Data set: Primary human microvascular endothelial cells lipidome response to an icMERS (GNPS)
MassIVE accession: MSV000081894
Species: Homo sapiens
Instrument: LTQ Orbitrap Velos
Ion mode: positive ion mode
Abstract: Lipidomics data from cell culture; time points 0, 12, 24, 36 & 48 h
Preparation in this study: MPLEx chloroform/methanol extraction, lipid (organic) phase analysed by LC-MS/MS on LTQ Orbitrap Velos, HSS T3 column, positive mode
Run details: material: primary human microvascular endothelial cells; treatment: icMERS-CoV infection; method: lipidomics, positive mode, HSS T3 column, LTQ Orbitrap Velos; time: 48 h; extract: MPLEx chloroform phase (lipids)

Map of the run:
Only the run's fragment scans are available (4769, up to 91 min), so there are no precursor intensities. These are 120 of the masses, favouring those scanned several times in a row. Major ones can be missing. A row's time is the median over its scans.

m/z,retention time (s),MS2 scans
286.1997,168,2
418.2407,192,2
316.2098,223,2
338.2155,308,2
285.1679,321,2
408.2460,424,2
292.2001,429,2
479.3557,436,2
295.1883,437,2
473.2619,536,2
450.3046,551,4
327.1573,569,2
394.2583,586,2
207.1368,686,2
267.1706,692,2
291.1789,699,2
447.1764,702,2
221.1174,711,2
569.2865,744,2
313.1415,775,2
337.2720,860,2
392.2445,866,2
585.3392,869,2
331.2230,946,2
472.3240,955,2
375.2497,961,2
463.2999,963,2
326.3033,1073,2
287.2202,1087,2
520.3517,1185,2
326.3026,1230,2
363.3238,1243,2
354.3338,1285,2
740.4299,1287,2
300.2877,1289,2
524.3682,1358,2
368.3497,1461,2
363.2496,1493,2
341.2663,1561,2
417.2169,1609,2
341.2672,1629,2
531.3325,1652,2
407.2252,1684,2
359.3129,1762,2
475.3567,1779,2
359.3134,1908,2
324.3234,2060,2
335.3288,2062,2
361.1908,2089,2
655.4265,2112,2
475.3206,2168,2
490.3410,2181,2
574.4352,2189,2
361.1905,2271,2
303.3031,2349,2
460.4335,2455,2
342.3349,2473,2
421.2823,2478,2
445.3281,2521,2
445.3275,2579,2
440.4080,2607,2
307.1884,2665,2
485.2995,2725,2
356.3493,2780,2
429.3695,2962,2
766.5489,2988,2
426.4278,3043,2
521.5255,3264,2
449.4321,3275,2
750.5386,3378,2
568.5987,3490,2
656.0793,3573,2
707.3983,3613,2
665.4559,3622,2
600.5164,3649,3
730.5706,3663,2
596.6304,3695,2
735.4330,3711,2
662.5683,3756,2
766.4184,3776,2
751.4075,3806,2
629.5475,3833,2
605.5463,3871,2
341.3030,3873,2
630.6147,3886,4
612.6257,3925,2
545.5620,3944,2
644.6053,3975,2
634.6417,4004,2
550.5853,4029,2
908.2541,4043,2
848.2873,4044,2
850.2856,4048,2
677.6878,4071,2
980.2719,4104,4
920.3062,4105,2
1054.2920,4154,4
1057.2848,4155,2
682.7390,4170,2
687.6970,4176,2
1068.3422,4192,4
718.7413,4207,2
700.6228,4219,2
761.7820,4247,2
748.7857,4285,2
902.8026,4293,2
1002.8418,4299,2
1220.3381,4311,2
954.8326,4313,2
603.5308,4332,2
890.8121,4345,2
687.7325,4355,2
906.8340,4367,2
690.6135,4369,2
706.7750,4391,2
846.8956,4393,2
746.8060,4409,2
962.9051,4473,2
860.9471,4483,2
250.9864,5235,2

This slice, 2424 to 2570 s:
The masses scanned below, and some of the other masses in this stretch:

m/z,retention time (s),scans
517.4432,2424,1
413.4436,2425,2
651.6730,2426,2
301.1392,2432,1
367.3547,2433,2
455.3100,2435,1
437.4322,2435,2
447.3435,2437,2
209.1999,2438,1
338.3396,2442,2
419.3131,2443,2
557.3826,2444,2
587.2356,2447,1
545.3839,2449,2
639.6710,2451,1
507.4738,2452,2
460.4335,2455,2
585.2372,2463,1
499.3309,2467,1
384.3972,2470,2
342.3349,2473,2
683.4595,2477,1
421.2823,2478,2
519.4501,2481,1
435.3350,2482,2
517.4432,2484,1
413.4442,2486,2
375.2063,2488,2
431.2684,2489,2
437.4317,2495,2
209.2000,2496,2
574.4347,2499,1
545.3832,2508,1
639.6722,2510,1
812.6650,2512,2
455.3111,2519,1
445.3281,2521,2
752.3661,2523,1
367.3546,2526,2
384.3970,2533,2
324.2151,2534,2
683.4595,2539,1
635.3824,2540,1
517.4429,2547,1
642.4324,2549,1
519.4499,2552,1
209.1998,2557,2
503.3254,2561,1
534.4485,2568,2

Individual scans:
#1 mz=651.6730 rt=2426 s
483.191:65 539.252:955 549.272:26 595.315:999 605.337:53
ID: Composition C42H87N2O2+; not identified further. A better scan would help confirm this. Much of the strong signal is not assigned to this ion.

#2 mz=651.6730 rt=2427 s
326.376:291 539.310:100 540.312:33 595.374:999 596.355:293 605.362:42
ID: Composition C42H87N2O2+; not identified further. A better scan would help confirm this. Much of the strong signal is not assigned to this ion.

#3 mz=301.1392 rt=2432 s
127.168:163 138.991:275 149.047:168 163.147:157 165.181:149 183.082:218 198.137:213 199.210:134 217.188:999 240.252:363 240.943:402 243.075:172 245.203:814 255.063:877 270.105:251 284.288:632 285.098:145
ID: Tentative composition C16H22NaO4+. A better scan would help confirm this.

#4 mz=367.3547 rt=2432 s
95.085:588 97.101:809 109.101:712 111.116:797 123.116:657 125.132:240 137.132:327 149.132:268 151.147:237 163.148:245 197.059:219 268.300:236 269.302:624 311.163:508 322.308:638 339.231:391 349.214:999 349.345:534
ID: Ion C24H47O2+, likely [M+H]+ of C24H46O2; structure open.
Peak formulas, by exact mass: 95.085 C7H11+; 97.101 C7H13+; 109.101 C8H13+; 111.116 C8H15+; 123.116 C9H15+; 125.132 C9H17+; 137.132 C10H17+; 149.132 C11H17+; 151.147 C11H19+; 163.148 C12H19+; 349.345 C24H45O+ loss of H2O

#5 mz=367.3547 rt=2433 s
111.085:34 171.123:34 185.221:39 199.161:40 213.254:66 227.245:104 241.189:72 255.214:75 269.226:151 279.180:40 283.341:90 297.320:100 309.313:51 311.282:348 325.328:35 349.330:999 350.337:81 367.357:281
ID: Tentative composition C24H47O2+. Much of the strong signal is not assigned to this ion.

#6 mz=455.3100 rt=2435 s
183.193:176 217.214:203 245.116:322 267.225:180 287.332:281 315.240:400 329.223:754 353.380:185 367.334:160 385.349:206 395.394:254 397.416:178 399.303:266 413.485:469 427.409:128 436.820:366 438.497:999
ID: Tentative composition C27H44NaO4+. Another ion of the same compound would help confirm this.

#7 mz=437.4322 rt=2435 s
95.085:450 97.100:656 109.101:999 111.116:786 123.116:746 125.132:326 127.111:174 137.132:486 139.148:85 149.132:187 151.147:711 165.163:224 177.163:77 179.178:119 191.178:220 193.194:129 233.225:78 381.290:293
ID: Ion C29H57O2+, likely [M+H]+ of C29H56O2; structure open.
Peak formulas, by exact mass: 95.085 C7H11+; 97.100 C7H13+; 109.101 C8H13+; 111.116 C8H15+; 123.116 C9H15+; 125.132 C9H17+; 127.111 C8H15O+; 137.132 C10H17+; 139.148 C10H19+; 149.132 C11H17+; 151.147 C11H19+; 165.163 C12H21+; 177.163 C13H21+; 179.178 C13H23+; 191.178 C14H23+; 193.194 C14H25+; 233.225 C17H29+

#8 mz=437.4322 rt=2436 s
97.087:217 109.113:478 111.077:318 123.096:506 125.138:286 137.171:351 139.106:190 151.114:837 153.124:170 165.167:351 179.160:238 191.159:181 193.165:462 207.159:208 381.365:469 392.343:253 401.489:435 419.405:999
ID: Composition C29H57O2+; not identified further. A better scan would help confirm this. Much of the strong signal is not assigned to this ion.

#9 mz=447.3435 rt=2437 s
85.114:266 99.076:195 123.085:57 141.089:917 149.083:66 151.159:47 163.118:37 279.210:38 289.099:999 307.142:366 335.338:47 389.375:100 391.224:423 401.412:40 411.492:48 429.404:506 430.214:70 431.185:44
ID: Tentative composition C28H47O4+. Much of the strong signal is not assigned to this ion.

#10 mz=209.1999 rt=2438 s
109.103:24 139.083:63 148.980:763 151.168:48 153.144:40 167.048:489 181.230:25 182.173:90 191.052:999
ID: Composition C13H25N2+; not identified further. A better scan would help confirm this. Much of the strong signal is not assigned to this ion.

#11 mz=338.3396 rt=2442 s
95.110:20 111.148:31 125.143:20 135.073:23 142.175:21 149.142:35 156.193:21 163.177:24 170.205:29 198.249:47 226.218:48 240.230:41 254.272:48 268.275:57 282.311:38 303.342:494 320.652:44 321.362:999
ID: Composition C22H44NO+; not identified further. A better scan would help confirm this. Much of the strong signal is not assigned to this ion.

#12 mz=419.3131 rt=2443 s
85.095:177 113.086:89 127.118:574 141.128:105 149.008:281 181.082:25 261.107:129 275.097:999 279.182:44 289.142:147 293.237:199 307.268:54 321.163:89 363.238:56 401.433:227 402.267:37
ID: Composition C26H43O4+; not identified further. A better scan would help confirm this. Much of the strong signal is not assigned to this ion.

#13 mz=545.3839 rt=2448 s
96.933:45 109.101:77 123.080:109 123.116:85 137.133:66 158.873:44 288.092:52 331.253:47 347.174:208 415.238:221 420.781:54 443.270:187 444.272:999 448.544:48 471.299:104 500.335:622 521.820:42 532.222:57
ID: Small ions: 123.116 C9H15+, 123.080 C8H11O+, 109.101 C8H13+. Formula: undetermined. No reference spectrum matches.

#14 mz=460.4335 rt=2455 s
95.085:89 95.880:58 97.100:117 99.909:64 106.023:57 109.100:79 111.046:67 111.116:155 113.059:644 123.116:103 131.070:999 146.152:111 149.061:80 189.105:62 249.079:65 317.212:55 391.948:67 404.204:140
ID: Tentative formulas, best first: C27H58NO4+ 0.66. Assuming C27H58NO4+: assigned product ions: 146.152 C8H20NO+, 131.070 C6H11O3+, 123.116 C9H15+, 113.059 C6H9O2+, 111.116 C8H15+, 109.100 C8H13+, 97.100 C7H13+, 95.085 C7H11+. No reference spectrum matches.

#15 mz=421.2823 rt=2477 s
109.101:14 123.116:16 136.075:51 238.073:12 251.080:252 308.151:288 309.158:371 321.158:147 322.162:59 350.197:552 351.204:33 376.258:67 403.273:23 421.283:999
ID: Ion C27H37N2O2+, likely [M+H]+ of C27H36N2O2; structure open.
Peak formulas, by exact mass: 136.075 C8H10NO+; 251.080 C15H11N2O2+; 308.151 C19H20N2O2+•; 309.158 C19H21N2O2+; 321.158 C20H21N2O2+; 350.197 C22H26N2O2+•; 351.204 C22H27N2O2+ loss of C5H10; 403.273 C27H35N2O+ loss of H2O; 421.283 C27H37N2O2+ (precursor)
Chance of each structure for C27H36N2O2 [M+H]+: CCCCCCCCNc1ccc(NCCCCC)c2c1C(=O)c1ccccc1C2=O (in silico) 0.14; 1-(2-ethylhexylamino)-4-(pentylamino)anthracene-9,10-dione, CCCCCNc1ccc(NCC(CC)CCCC)c2c1C(=O)c1ccccc1C2=O 0.06; CCCCC(CC)CNc1ccc(NCCC(C)C)c2c1C(=O)c1ccccc1C2=O 0.04; not listed 0.76

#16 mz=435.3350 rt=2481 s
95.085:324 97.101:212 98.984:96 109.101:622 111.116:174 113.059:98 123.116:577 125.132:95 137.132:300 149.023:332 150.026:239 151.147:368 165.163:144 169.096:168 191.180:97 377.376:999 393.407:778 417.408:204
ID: Small ions: 169.096 C8H13N2O2+, 165.163 C12H21+, 151.147 C11H19+, 137.132 C10H17+, 125.132 C9H17+, 123.116 C9H15+, 113.059 C6H9O2+, 111.116 C8H15+, 109.101 C8H13+, 97.101 C7H13+, 95.085 C7H11+. Formula: undetermined. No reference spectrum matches.

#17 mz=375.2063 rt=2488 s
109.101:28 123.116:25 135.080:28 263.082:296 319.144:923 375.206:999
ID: Mass differences fit C4H8 to 319.144. Tentative formulas, best first: C22H32O3P+ 0.26; C23H32ClO2+ 0.14. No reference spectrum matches.

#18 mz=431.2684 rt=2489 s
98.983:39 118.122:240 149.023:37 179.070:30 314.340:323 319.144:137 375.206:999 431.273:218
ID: Mass differences fit C4H8 to 375.206. Small ions: 118.122 C6H16NO+. Formula: undetermined. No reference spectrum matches.

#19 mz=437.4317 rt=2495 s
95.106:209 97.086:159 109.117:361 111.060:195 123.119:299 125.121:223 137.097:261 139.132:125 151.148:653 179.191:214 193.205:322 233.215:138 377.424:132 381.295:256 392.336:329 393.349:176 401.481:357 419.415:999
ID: Composition C29H57O2+; not identified further. A better scan would help confirm this. Much of the strong signal is not assigned to this ion.

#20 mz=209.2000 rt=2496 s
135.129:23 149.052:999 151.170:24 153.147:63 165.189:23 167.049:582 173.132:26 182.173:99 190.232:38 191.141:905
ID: Composition C13H25N2+; not identified further. A better scan would help confirm this. Much of the strong signal is not assigned to this ion.

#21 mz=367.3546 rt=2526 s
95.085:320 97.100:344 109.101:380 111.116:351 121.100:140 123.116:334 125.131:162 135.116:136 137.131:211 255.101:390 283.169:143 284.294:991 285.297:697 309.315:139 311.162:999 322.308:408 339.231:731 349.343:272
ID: Ion C24H47O2+, likely [M+H]+ of C24H46O2; structure open.

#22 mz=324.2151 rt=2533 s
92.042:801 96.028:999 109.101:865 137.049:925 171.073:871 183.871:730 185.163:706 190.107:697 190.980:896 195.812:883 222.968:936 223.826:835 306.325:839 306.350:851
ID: Tentative composition C18H30NO4+.

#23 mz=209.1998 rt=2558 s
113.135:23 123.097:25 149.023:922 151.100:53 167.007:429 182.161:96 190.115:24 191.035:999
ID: Composition C13H25N2+; not identified further. A better scan would help confirm this. Much of the strong signal is not assigned to this ion.

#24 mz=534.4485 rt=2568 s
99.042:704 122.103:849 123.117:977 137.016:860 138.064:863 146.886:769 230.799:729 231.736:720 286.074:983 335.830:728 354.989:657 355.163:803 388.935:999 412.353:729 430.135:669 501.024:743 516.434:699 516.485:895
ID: Tentative composition C33H60NO4+.

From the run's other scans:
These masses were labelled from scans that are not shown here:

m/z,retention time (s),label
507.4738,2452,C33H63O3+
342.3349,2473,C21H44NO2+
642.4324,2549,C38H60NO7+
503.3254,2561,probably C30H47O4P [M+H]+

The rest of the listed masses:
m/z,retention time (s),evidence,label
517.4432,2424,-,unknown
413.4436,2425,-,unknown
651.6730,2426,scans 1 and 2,probably C42H87N2O2+ (the spectrum may be mixed)
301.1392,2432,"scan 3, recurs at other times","tentatively C16H22NaO4+ (perhaps background, or a peak's tail)"
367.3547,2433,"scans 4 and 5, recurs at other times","probably C24H46O2 [M+H]+ (perhaps background, or a peak's tail)"
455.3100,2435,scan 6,tentatively C27H44NaO4+
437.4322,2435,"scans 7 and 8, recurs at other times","probably C29H56O2 [M+H]+ (perhaps background, or a peak's tail)"
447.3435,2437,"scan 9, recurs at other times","tentatively C28H47O4+ (the spectrum may be mixed) (perhaps background, or a peak's tail)"
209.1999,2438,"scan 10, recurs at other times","probably C13H25N2+ (the spectrum may be mixed) (perhaps background, or a peak's tail)"
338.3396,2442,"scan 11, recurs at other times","probably C22H44NO+ (the spectrum may be mixed) (perhaps background, or a peak's tail)"
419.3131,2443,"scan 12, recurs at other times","probably C26H43O4+ (the spectrum may be mixed) (perhaps background, or a peak's tail)"
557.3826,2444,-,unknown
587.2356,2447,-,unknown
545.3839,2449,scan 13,unknown
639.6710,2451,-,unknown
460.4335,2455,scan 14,unknown
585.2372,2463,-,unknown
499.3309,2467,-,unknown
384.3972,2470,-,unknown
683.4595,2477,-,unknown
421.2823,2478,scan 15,probably C27H36N2O2 [M+H]+
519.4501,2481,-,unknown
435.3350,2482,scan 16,unknown
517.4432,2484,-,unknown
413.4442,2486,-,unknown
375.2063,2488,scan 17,unknown
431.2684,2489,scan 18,unknown
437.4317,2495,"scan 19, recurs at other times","probably C29H57O2+ (the spectrum may be mixed) (perhaps background, or a peak's tail)"
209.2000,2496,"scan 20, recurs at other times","probably C13H25N2+ (the spectrum may be mixed) (perhaps background, or a peak's tail)"
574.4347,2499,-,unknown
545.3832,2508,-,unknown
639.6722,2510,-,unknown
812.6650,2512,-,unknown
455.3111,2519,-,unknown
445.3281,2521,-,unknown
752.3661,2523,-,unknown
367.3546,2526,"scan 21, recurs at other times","probably C24H46O2 [M+H]+ (perhaps background, or a peak's tail)"
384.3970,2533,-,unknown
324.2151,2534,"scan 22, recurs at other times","tentatively C18H30NO4+ (perhaps background, or a peak's tail)"
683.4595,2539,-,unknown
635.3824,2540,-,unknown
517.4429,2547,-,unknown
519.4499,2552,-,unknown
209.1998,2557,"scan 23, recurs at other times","probably C13H25N2+ (the spectrum may be mixed) (perhaps background, or a peak's tail)"
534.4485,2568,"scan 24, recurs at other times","tentatively C33H60NO4+ (perhaps background, or a peak's tail)"